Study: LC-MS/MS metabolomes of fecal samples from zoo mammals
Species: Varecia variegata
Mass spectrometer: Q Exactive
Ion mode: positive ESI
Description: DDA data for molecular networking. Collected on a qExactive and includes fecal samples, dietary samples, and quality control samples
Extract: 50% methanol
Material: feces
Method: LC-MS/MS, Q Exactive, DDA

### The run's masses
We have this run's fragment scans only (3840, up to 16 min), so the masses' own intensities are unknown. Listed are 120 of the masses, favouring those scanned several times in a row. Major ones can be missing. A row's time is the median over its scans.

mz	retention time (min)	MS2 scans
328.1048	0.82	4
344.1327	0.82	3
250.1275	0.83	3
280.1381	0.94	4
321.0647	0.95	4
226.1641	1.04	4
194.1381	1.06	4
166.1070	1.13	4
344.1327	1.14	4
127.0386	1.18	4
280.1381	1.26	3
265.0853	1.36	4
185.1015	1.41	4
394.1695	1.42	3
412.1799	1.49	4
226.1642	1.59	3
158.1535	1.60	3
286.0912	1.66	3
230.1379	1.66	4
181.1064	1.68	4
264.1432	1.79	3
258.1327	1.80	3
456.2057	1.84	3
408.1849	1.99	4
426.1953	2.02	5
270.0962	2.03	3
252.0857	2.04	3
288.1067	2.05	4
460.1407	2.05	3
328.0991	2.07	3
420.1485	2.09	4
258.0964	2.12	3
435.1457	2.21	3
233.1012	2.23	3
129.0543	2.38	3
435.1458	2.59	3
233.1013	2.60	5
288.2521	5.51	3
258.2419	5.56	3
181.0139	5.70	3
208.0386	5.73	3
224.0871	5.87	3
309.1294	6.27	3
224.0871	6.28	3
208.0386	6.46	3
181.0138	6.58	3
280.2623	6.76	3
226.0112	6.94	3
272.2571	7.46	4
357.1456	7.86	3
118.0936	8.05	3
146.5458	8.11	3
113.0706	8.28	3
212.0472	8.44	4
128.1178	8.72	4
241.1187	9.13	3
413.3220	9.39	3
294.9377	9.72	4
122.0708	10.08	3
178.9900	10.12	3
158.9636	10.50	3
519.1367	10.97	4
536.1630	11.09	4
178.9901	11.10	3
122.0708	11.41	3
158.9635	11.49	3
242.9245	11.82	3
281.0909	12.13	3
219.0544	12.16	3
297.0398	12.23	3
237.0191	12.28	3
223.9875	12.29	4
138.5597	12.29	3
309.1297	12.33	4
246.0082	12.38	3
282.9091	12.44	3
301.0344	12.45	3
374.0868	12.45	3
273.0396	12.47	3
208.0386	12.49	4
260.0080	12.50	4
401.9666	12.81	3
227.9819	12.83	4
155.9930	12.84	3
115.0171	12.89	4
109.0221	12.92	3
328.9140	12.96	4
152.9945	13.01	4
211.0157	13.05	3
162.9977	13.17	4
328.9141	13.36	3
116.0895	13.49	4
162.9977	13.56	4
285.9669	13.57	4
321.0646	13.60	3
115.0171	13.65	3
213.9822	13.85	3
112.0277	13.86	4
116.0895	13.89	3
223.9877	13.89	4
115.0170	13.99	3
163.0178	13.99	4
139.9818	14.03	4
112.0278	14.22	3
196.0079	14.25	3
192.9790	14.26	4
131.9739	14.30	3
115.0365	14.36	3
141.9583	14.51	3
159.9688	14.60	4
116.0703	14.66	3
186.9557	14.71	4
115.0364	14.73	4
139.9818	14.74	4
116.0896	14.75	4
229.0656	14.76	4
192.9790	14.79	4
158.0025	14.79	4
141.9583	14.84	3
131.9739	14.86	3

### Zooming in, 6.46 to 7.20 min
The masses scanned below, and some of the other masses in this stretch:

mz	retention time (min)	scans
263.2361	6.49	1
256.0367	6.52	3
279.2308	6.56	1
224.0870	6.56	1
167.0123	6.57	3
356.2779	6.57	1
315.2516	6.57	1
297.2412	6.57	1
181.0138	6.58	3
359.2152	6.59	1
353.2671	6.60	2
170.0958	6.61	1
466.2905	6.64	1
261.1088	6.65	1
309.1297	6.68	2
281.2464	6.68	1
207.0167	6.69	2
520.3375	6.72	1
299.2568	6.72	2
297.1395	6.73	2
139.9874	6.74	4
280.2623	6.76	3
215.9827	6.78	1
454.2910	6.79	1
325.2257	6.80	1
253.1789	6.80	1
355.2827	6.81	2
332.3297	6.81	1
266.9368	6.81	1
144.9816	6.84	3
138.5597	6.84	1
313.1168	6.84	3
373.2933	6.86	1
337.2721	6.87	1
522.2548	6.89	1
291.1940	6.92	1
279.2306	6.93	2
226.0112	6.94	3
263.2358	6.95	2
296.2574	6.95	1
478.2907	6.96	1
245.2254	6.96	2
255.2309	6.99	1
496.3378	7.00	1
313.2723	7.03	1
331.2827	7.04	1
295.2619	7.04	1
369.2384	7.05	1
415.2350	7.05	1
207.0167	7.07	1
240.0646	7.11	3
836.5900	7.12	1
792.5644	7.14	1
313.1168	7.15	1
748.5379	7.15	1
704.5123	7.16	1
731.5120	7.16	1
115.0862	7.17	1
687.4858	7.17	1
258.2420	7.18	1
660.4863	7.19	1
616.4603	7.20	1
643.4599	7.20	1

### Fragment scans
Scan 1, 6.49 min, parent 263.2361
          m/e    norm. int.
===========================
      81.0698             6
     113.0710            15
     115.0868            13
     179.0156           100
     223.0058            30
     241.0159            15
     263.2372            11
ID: Composition C18H31O+; not identified further. This scan alone may not settle the call. Some main peaks are unassigned, so the spectrum may be mixed.

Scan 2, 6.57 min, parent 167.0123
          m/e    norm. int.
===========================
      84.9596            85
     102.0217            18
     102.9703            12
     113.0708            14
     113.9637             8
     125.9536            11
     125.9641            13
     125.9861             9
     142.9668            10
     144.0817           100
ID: Probably not a sample metabolite as such: calcium adduct ion, CaC5H7N2O2+. (p = 0.60)

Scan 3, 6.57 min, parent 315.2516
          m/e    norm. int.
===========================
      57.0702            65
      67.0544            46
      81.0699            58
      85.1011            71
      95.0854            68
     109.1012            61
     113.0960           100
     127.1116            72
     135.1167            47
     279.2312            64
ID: A weak lead: FA 18:1;O2, C18H34O4, [M+H]+. (p = 0.67).
Fragment ions: 57.0702: C4H9+; 67.0544: C5H7+; 81.0699: C6H9+; 85.1011: C6H13+; 95.0854: C7H11+; 109.1012: C8H13+; 113.0960: C7H13O+; 127.1116: C8H15O+; 135.1167: C10H15+; 279.2312: C18H31O2+ (loss of 2 H2O)

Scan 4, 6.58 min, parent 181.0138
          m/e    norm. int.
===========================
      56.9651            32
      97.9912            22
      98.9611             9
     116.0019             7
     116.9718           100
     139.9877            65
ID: Reads as inorganic or metal-containing ion. (p = 0.80)

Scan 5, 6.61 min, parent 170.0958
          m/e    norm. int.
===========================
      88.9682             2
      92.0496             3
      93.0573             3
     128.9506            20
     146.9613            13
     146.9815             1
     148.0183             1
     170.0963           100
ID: Tentative composition C12H12N+.

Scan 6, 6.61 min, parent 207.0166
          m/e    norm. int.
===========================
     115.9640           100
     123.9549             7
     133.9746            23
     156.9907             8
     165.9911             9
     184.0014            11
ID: Reads as inorganic or metal-containing ion. (p = 0.80)

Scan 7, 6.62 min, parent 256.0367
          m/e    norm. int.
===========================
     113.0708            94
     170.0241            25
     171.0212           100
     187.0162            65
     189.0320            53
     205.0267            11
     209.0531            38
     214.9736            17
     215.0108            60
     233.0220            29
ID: Fragments with one fitting formula: 113.0708 C5H9N2O+.

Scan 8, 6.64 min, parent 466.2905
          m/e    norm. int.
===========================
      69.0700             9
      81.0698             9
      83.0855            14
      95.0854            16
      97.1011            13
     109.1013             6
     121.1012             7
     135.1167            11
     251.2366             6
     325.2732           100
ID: LPE 17:1, C22H44NO7P, [M+H]+; lysophosphatidylethanolamine by its class-specific fragments. Double-bond position and branching are not determined.
Fragment ions: 69.0700: C5H9+; 81.0698: C6H9+; 83.0855: C6H11+; 95.0854: C7H11+; 97.1011: C7H13+; 109.1013: C8H13+; 121.1012: C9H13+; 135.1167: C10H15+; 251.2366: C17H31O+; 325.2732: C20H37O3+

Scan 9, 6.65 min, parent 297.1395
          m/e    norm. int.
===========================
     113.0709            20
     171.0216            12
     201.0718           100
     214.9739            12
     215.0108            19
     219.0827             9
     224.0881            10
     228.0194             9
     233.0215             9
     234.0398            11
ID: Reads as metal adduct ion. (p = 0.58)

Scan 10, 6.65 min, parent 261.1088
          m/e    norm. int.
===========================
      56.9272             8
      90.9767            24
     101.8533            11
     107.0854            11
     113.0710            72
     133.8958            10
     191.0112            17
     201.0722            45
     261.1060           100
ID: Fragments with one fitting formula: 113.0710 C5H9N2O+, 107.0854 C8H11+.

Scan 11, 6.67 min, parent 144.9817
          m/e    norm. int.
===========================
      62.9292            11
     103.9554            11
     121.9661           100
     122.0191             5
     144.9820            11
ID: Reads as inorganic or metal-containing ion. (p = 0.80)

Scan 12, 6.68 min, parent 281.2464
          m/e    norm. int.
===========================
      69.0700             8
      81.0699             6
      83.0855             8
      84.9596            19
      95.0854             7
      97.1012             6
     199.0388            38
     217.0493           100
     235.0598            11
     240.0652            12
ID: Composition C18H33O2+; not identified further. Some main peaks are unassigned, so the spectrum may be mixed.

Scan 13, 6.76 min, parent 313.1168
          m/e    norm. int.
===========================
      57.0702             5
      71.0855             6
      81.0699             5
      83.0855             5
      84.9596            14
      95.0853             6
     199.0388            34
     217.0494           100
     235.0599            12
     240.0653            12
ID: Tentative formulas, best first: C17H17N2O4+ 0.52. The first would be C17H16N2O4 as [M+H]+. Assuming C17H17N2O4+: fragments: 240.0653 C14H10NO3+, 217.0494 C12H9O4+, 199.0388 C12H7O3+, 95.0853 C7H11+, 83.0855 C6H11+, 81.0699 C6H9+, 71.0855 C5H11+, 57.0702 C4H9+.

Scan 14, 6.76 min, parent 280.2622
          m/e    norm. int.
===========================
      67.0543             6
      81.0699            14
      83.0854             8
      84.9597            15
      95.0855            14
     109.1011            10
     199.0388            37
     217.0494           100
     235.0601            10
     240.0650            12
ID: Composition C18H34NO+; not identified further. This ion alone may not settle the call. Some main peaks are unassigned, so the spectrum may be mixed.

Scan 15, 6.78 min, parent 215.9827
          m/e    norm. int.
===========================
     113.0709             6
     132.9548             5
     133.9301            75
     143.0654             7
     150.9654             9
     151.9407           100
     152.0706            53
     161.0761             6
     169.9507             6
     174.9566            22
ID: Reads as inorganic or metal-containing ion. (p = 0.80)

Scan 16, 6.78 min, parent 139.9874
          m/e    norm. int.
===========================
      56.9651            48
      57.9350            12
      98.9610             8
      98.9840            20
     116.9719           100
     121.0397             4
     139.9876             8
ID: Reads as inorganic or metal-containing ion. (p = 0.80)

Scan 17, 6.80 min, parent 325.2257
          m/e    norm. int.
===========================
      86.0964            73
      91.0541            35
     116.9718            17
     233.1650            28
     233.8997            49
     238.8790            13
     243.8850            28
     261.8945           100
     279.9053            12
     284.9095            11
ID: Composition C21H29N2O+; not identified further. Some main peaks are unassigned, so the spectrum may be mixed.

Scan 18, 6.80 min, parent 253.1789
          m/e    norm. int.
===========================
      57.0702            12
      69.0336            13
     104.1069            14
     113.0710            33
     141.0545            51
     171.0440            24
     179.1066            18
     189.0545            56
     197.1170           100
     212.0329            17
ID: Likely formula C15H24O3 ([M+H]+, ion C15H25O3+). (p = 0.83).
Fragment ions: 57.0702: C4H9+; 69.0336: C4H5O+; 141.0545: C7H9O3+; 179.1066: C11H15O2+ (loss of C4H10O); 197.1170: C11H17O3+ (loss of C4H8)

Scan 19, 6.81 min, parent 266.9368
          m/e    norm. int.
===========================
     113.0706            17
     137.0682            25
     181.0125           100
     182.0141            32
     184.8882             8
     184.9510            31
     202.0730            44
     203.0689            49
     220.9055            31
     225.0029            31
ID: Reads as inorganic or metal-containing ion. This scan alone may not settle the call. (p = 0.78)

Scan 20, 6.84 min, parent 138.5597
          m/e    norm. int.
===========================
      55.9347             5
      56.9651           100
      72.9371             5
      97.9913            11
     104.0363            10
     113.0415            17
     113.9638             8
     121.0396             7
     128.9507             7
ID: Reads as inorganic or metal-containing ion. This scan alone may not settle the call. (p = 0.78)

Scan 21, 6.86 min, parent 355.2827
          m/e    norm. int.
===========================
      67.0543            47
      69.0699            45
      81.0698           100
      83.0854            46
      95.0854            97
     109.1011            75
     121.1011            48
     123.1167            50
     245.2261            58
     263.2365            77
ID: Likely formula C21H38O4 ([M+H]+, ion C21H39O4+). (p = 0.97).
Fragment ions: 67.0543: C5H7+; 69.0699: C5H9+; 81.0698: C6H9+; 83.0854: C6H11+; 95.0854: C7H11+; 109.1011: C8H13+; 121.1011: C9H13+; 123.1167: C9H15+; 245.2261: C18H29+; 263.2365: C18H31O+ (loss of C3H8O3)

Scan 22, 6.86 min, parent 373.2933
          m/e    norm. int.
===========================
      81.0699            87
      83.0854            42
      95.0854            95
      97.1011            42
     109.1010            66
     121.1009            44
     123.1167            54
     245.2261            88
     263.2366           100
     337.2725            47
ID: A weak lead: MG 18:1;O, C21H40O5, [M+H]+. (p = 0.66).
Fragment ions: 81.0699: C6H9+; 83.0854: C6H11+; 95.0854: C7H11+; 97.1011: C7H13+; 109.1010: C8H13+; 121.1009: C9H13+; 123.1167: C9H15+; 245.2261: C18H29+; 263.2366: C18H31O+; 337.2725: C21H37O3+ (loss of 2 H2O)

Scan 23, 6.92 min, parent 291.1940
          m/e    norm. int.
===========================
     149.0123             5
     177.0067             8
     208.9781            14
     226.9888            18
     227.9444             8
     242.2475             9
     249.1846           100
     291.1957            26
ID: Composition C18H27O3+; not identified further. This scan alone may not settle the call. (p = 0.97).
Fragment ions: 249.1846: C16H25O2+ (loss of C2H2O); 291.1957: C18H27O3+ (precursor)

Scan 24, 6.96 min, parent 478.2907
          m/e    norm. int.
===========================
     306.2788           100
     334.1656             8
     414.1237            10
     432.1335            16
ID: [M+H]+ of C23H44NO7P; a weak lead is GP-NAE 18:2, CCCCCC=CCC=CCCCCCCCC(=O)NCCOP(=O)(O)OCC(O)CO or something close to it. (p = 0.60). Likely class: Glycerophospholipids.
Fragment ions: 306.2788: C20H36NO+

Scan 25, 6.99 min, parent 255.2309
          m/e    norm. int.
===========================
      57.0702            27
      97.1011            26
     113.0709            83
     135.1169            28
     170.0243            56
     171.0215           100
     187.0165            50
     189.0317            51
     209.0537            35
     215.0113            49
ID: Composition C16H31O2+; not identified further. Some main peaks are unassigned, so the spectrum may be mixed.

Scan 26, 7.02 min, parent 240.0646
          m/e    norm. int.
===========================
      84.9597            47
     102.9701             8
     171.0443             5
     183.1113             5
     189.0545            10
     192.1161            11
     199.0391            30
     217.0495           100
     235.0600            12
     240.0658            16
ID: Probably not a sample metabolite as such: calcium adduct ion, CaC8H14N3O3+. (p = 0.84)

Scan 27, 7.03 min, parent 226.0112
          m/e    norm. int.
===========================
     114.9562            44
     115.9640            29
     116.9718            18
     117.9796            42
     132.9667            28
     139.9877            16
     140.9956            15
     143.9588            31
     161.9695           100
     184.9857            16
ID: Reads as inorganic or metal-containing ion. (p = 0.80)

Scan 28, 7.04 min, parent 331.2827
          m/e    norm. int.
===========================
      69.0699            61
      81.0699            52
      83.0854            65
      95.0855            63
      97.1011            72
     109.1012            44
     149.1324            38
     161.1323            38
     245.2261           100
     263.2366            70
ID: Likely formula C19H38O4 ([M+H]+, ion C19H39O4+). (p = 0.99). Likely class: Fatty Acyls.
Fragment ions: 69.0699: C5H9+; 81.0699: C6H9+; 83.0854: C6H11+; 95.0855: C7H11+; 97.1011: C7H13+; 109.1012: C8H13+; 149.1324: C11H17+; 161.1323: C12H17+; 245.2261: C18H29+; 263.2366: C18H31O+
Candidates for C19H38O4 [M+H]+, with the chance of each: 0.18 methyl 9,18-dihydroxyoctadecanoate, COC(=O)CCCCCCCC(O)CCCCCCCCCO; 0.16 methyl 10,18-dihydroxyoctadecanoate, COC(=O)CCCCCCCCC(O)CCCCCCCCO; 0.04 methyl 9,10-dihydroxyoctadecanoate, CCCCCCCCC(O)C(O)CCCCCCCC(=O)OC; 0.62 other

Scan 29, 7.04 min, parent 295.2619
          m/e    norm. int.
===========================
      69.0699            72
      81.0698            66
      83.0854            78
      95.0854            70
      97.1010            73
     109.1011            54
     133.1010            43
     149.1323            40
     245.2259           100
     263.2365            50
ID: Elutes with scan 28, and together they fit one molecule, C19H38O4, as [M+H]+ there and [M+H-2H2O]+ here. Without that clue: A weak lead: FA 18:1;O methyl ester, C19H36O3, [M+H-H2O]+. (p = 0.66).
Fragment ions: 69.0699: C5H9+; 81.0698: C6H9+; 83.0854: C6H11+; 95.0854: C7H11+; 97.1010: C7H13+; 109.1011: C8H13+; 133.1010: C10H13+; 149.1323: C11H17+; 245.2259: C18H29+; 263.2365: C18H31O+ (loss of CH4O)

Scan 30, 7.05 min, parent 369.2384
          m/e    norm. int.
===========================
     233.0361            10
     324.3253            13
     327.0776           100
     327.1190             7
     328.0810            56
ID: Elutes with scan 28, and the two masses fit one molecule, C19H38O4, as [M+H]+ there and [M+K]+ here. The ion is then C19H38KO4+.

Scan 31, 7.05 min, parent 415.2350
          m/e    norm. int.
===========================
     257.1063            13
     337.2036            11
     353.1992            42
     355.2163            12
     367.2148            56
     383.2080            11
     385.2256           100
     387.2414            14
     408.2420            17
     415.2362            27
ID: Neutral losses: CO to 387.2414, CH2O to 385.2256, C2H4O2 to 355.2163.

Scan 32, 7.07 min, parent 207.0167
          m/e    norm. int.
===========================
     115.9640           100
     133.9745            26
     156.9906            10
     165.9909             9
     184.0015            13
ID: Reads as inorganic or metal-containing ion. (p = 0.80)

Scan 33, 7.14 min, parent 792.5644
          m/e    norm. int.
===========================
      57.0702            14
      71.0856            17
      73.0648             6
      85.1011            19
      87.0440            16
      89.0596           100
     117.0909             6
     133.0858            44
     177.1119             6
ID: Likely CCCCCCCCCCOCCOCCOCCOCCOCCOCCOCCOCCOCCOCCOCCOCCOCCOCCO or a close isomer (C38H78O15, [M+NH4]+). (p = 0.71). Likely class: Organooxygen compounds.
Fragment ions: 57.0702: C4H9+; 71.0856: C5H11+; 73.0648: C4H9O+; 85.1011: C6H13+; 87.0440: C4H7O2+; 89.0596: C4H9O2+; 117.0909: C6H13O2+; 133.0858: C6H13O3+; 177.1119: C8H17O4+

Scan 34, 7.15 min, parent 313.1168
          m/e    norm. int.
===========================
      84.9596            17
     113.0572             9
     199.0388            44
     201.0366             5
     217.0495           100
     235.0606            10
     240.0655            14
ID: Tentative formulas, best first: C17H17N2O4+ 0.46.

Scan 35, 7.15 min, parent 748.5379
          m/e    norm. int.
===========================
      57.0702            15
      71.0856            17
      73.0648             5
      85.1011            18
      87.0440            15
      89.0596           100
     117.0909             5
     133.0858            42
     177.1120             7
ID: [M+NH4]+ of C36H74O14; a weak lead is CCCCCCCCCCOCCOCCOCCOCCOCCOCCOCCOCCOCCOCCOCCOCCOCCO or something close to it. (p = 0.61). Likely class: Organooxygen compounds.
Fragment ions: 57.0702: C4H9+; 71.0856: C5H11+; 73.0648: C4H9O+; 85.1011: C6H13+; 87.0440: C4H7O2+; 89.0596: C4H9O2+; 117.0909: C6H13O2+; 133.0858: C6H13O3+; 177.1120: C8H17O4+

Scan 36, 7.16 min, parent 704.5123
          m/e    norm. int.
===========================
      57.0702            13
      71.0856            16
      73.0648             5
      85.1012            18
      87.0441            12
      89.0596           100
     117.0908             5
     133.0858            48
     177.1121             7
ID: [M+NH4]+ of C34H70O13; a weak lead is CCCCCCCCCCOCCOCCOCCOCCOCCOCCOCCOCCOCCOCCOCCOCCO or something close to it. (p = 0.58). Likely class: Organooxygen compounds.
Fragment ions: 57.0702: C4H9+; 71.0856: C5H11+; 73.0648: C4H9O+; 85.1012: C6H13+; 87.0441: C4H7O2+; 89.0596: C4H9O2+; 117.0908: C6H13O2+; 133.0858: C6H13O3+; 177.1121: C8H17O4+

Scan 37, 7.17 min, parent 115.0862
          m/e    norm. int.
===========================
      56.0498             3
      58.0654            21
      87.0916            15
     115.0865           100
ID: Likely formula C5H10N2O ([M+H]+, ion C5H11N2O+). (p = 0.90).
Fragment ions: 56.0498: C3H6N+ (loss of C2H5NO); 58.0654: C3H8N+ (loss of C2H3NO); 87.0916: C4H11N2+ (loss of CO); 115.0865: C5H11N2O+ (precursor)
Candidates for C5H10N2O [M+H]+, with the chance of each: 0.34 1,3-Dimethyl-2-imidazolidinone, CN1CCN(C)C1=O; 0.07 1-methylpiperazin-2-one, CN1CCNCC1=O; 0.59 other

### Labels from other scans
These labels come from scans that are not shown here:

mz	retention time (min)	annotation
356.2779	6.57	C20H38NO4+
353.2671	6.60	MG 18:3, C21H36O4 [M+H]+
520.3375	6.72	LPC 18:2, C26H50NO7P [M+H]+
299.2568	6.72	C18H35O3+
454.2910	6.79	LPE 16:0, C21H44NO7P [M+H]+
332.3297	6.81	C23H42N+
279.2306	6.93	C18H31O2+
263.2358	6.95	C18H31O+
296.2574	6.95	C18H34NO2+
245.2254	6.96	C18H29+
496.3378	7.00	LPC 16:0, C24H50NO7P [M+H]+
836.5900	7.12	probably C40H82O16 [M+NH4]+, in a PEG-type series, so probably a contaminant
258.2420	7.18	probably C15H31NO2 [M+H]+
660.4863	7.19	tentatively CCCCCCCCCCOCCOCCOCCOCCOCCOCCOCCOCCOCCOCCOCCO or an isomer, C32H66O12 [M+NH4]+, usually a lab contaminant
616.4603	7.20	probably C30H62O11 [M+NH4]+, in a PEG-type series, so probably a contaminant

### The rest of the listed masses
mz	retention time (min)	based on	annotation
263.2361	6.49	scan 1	probably C18H31O+ (the spectrum may be mixed)
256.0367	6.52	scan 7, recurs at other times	unassigned (perhaps background, or a peak's tail)
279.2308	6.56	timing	probably [M+H-2H2O]+ of the molecule that gives 315.2516 (tentatively FA 18:1;O2)
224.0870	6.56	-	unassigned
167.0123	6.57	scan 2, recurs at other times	probably a calcium adduct ion (perhaps background, or a peak's tail)
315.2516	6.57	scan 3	tentatively FA 18:1;O2, C18H34O4 [M+H]+
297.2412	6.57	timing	probably [M+H-H2O]+ of the molecule that gives 315.2516 (tentatively FA 18:1;O2)
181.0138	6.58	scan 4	probably an inorganic or metal-containing ion
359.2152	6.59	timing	probably [M+2Na-H]+ of the molecule that gives 315.2516 (tentatively FA 18:1;O2)
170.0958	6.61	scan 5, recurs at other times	tentatively C12H12N+ (perhaps background, or a peak's tail)
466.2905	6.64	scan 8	LPE 17:1, C22H44NO7P [M+H]+
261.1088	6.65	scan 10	unassigned
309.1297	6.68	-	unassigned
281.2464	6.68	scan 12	probably C18H33O2+ (the spectrum may be mixed)
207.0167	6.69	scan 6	probably an inorganic or metal-containing ion
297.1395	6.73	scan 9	probably a metal adduct ion
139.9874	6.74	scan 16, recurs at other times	probably an inorganic or metal-containing ion (perhaps background, or a peak's tail)
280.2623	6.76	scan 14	probably C18H34NO+ (the spectrum may be mixed)
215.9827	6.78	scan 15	probably an inorganic or metal-containing ion
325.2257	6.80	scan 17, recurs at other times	probably C21H29N2O+ (the spectrum may be mixed) (perhaps background, or a peak's tail)
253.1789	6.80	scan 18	probably C15H24O3 [M+H]+
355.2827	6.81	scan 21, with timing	probably [M+H-H2O]+ of the molecule that gives 373.2933 (tentatively MG 18:1;O)
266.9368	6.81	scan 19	probably an inorganic or metal-containing ion
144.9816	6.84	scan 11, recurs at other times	probably an inorganic or metal-containing ion (perhaps background, or a peak's tail)
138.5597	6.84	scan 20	probably an inorganic or metal-containing ion
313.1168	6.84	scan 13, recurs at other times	unassigned (perhaps background, or a peak's tail)
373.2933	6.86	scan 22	tentatively MG 18:1;O, C21H40O5 [M+H]+
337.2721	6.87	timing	probably [M+H-2H2O]+ of the molecule that gives 373.2933 (tentatively MG 18:1;O)
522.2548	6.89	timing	probably [M+2Na-H]+ of the molecule that gives 478.2907 (tentatively GP-NAE 18:2 or an isomer)
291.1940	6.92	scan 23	probably C18H27O3+
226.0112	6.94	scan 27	probably an inorganic or metal-containing ion
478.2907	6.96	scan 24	tentatively GP-NAE 18:2 or an isomer, C23H44NO7P [M+H]+
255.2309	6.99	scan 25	probably C16H31O2+ (the spectrum may be mixed)
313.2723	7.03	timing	probably [M+H]+ of the molecule that gives 295.2619 (tentatively FA 18:1;O methyl ester)
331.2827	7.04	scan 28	probably C19H38O4 [M+H]+
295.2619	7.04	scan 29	tentatively FA 18:1;O methyl ester, C19H36O3 [M+H-H2O]+
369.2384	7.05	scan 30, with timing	probably [M+K]+ of the molecule that gives 331.2827 (C19H38O4)
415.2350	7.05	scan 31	unassigned
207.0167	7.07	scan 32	probably an inorganic or metal-containing ion
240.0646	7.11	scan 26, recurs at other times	probably a calcium adduct ion (perhaps background, or a peak's tail)
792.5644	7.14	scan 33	likely CCCCCCCCCCOCCOCCOCCOCCOCCOCCOCCOCCOCCOCCOCCOCCOCCOCCO or an isomer, C38H78O15 [M+NH4]+, usually a lab contaminant
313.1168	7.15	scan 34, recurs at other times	unassigned (perhaps background, or a peak's tail)
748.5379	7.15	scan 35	tentatively CCCCCCCCCCOCCOCCOCCOCCOCCOCCOCCOCCOCCOCCOCCOCCOCCO or an isomer, C36H74O14 [M+NH4]+, usually a lab contaminant
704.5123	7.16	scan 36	tentatively CCCCCCCCCCOCCOCCOCCOCCOCCOCCOCCOCCOCCOCCOCCOCCO or an isomer, C34H70O13 [M+NH4]+, usually a lab contaminant
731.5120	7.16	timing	probably [M+H]+ of the molecule that gives 748.5379 (C36H74O14), usually a lab contaminant
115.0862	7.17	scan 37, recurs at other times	probably C5H10N2O [M+H]+ (perhaps background, or a peak's tail)
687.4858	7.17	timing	probably [M+H]+ of the molecule that gives 704.5123 (C34H70O13), usually a lab contaminant
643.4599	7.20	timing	probably [M+H]+ of the molecule that gives 660.4863 (tentatively CCCCCCCCCCOCCOCCOCCOCCOCCOCCOCCOCCOCCOCCOCCO or an isomer), usually a lab contaminant

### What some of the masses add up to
- At 6.57 min, 4 masses probably come from one molecule, tentatively FA 18:1;O2 (C18H34O4): 315.2516 [M+H]+, 297.2412 [M+H-H2O]+, 279.2308 [M+H-2H2O]+ and 359.2152 [M+2Na-H]+.
- At 6.86 min, 3 masses probably come from one molecule, tentatively MG 18:1;O (C21H40O5): 373.2933 [M+H]+, 355.2827 [M+H-H2O]+ and 337.2721 [M+H-2H2O]+.
- At 6.96 min, 2 masses probably come from one molecule, tentatively GP-NAE 18:2 or an isomer (C23H44NO7P): 478.2907 [M+H]+ and 522.2548 [M+2Na-H]+.
- At 7.04 min, 2 masses probably come from one molecule, C19H38O4: 331.2827 [M+H]+ and 369.2384 [M+K]+.
- At 7.04 min, 2 masses probably come from one molecule, tentatively FA 18:1;O methyl ester (C19H36O3): 295.2619 [M+H-H2O]+ and 313.2723 [M+H]+.
- At 7.15 min, 2 masses probably come from one molecule, tentatively CCCCCCCCCCOCCOCCOCCOCCOCCOCCOCCOCCOCCOCCOCCOCCOCCO or an isomer (C36H74O14), usually a lab contaminant: 748.5379 [M+NH4]+ and 731.5120 [M+H]+.
- At 7.16 min, 2 masses probably come from one molecule, tentatively CCCCCCCCCCOCCOCCOCCOCCOCCOCCOCCOCCOCCOCCOCCOCCO or an isomer (C34H70O13), usually a lab contaminant: 704.5123 [M+NH4]+ and 687.4858 [M+H]+.
- At 7.19 min, 2 masses probably come from one molecule, tentatively CCCCCCCCCCOCCOCCOCCOCCOCCOCCOCCOCCOCCOCCOCCO or an isomer (C32H66O12), usually a lab contaminant: 660.4863 [M+NH4]+ and 643.4599 [M+H]+.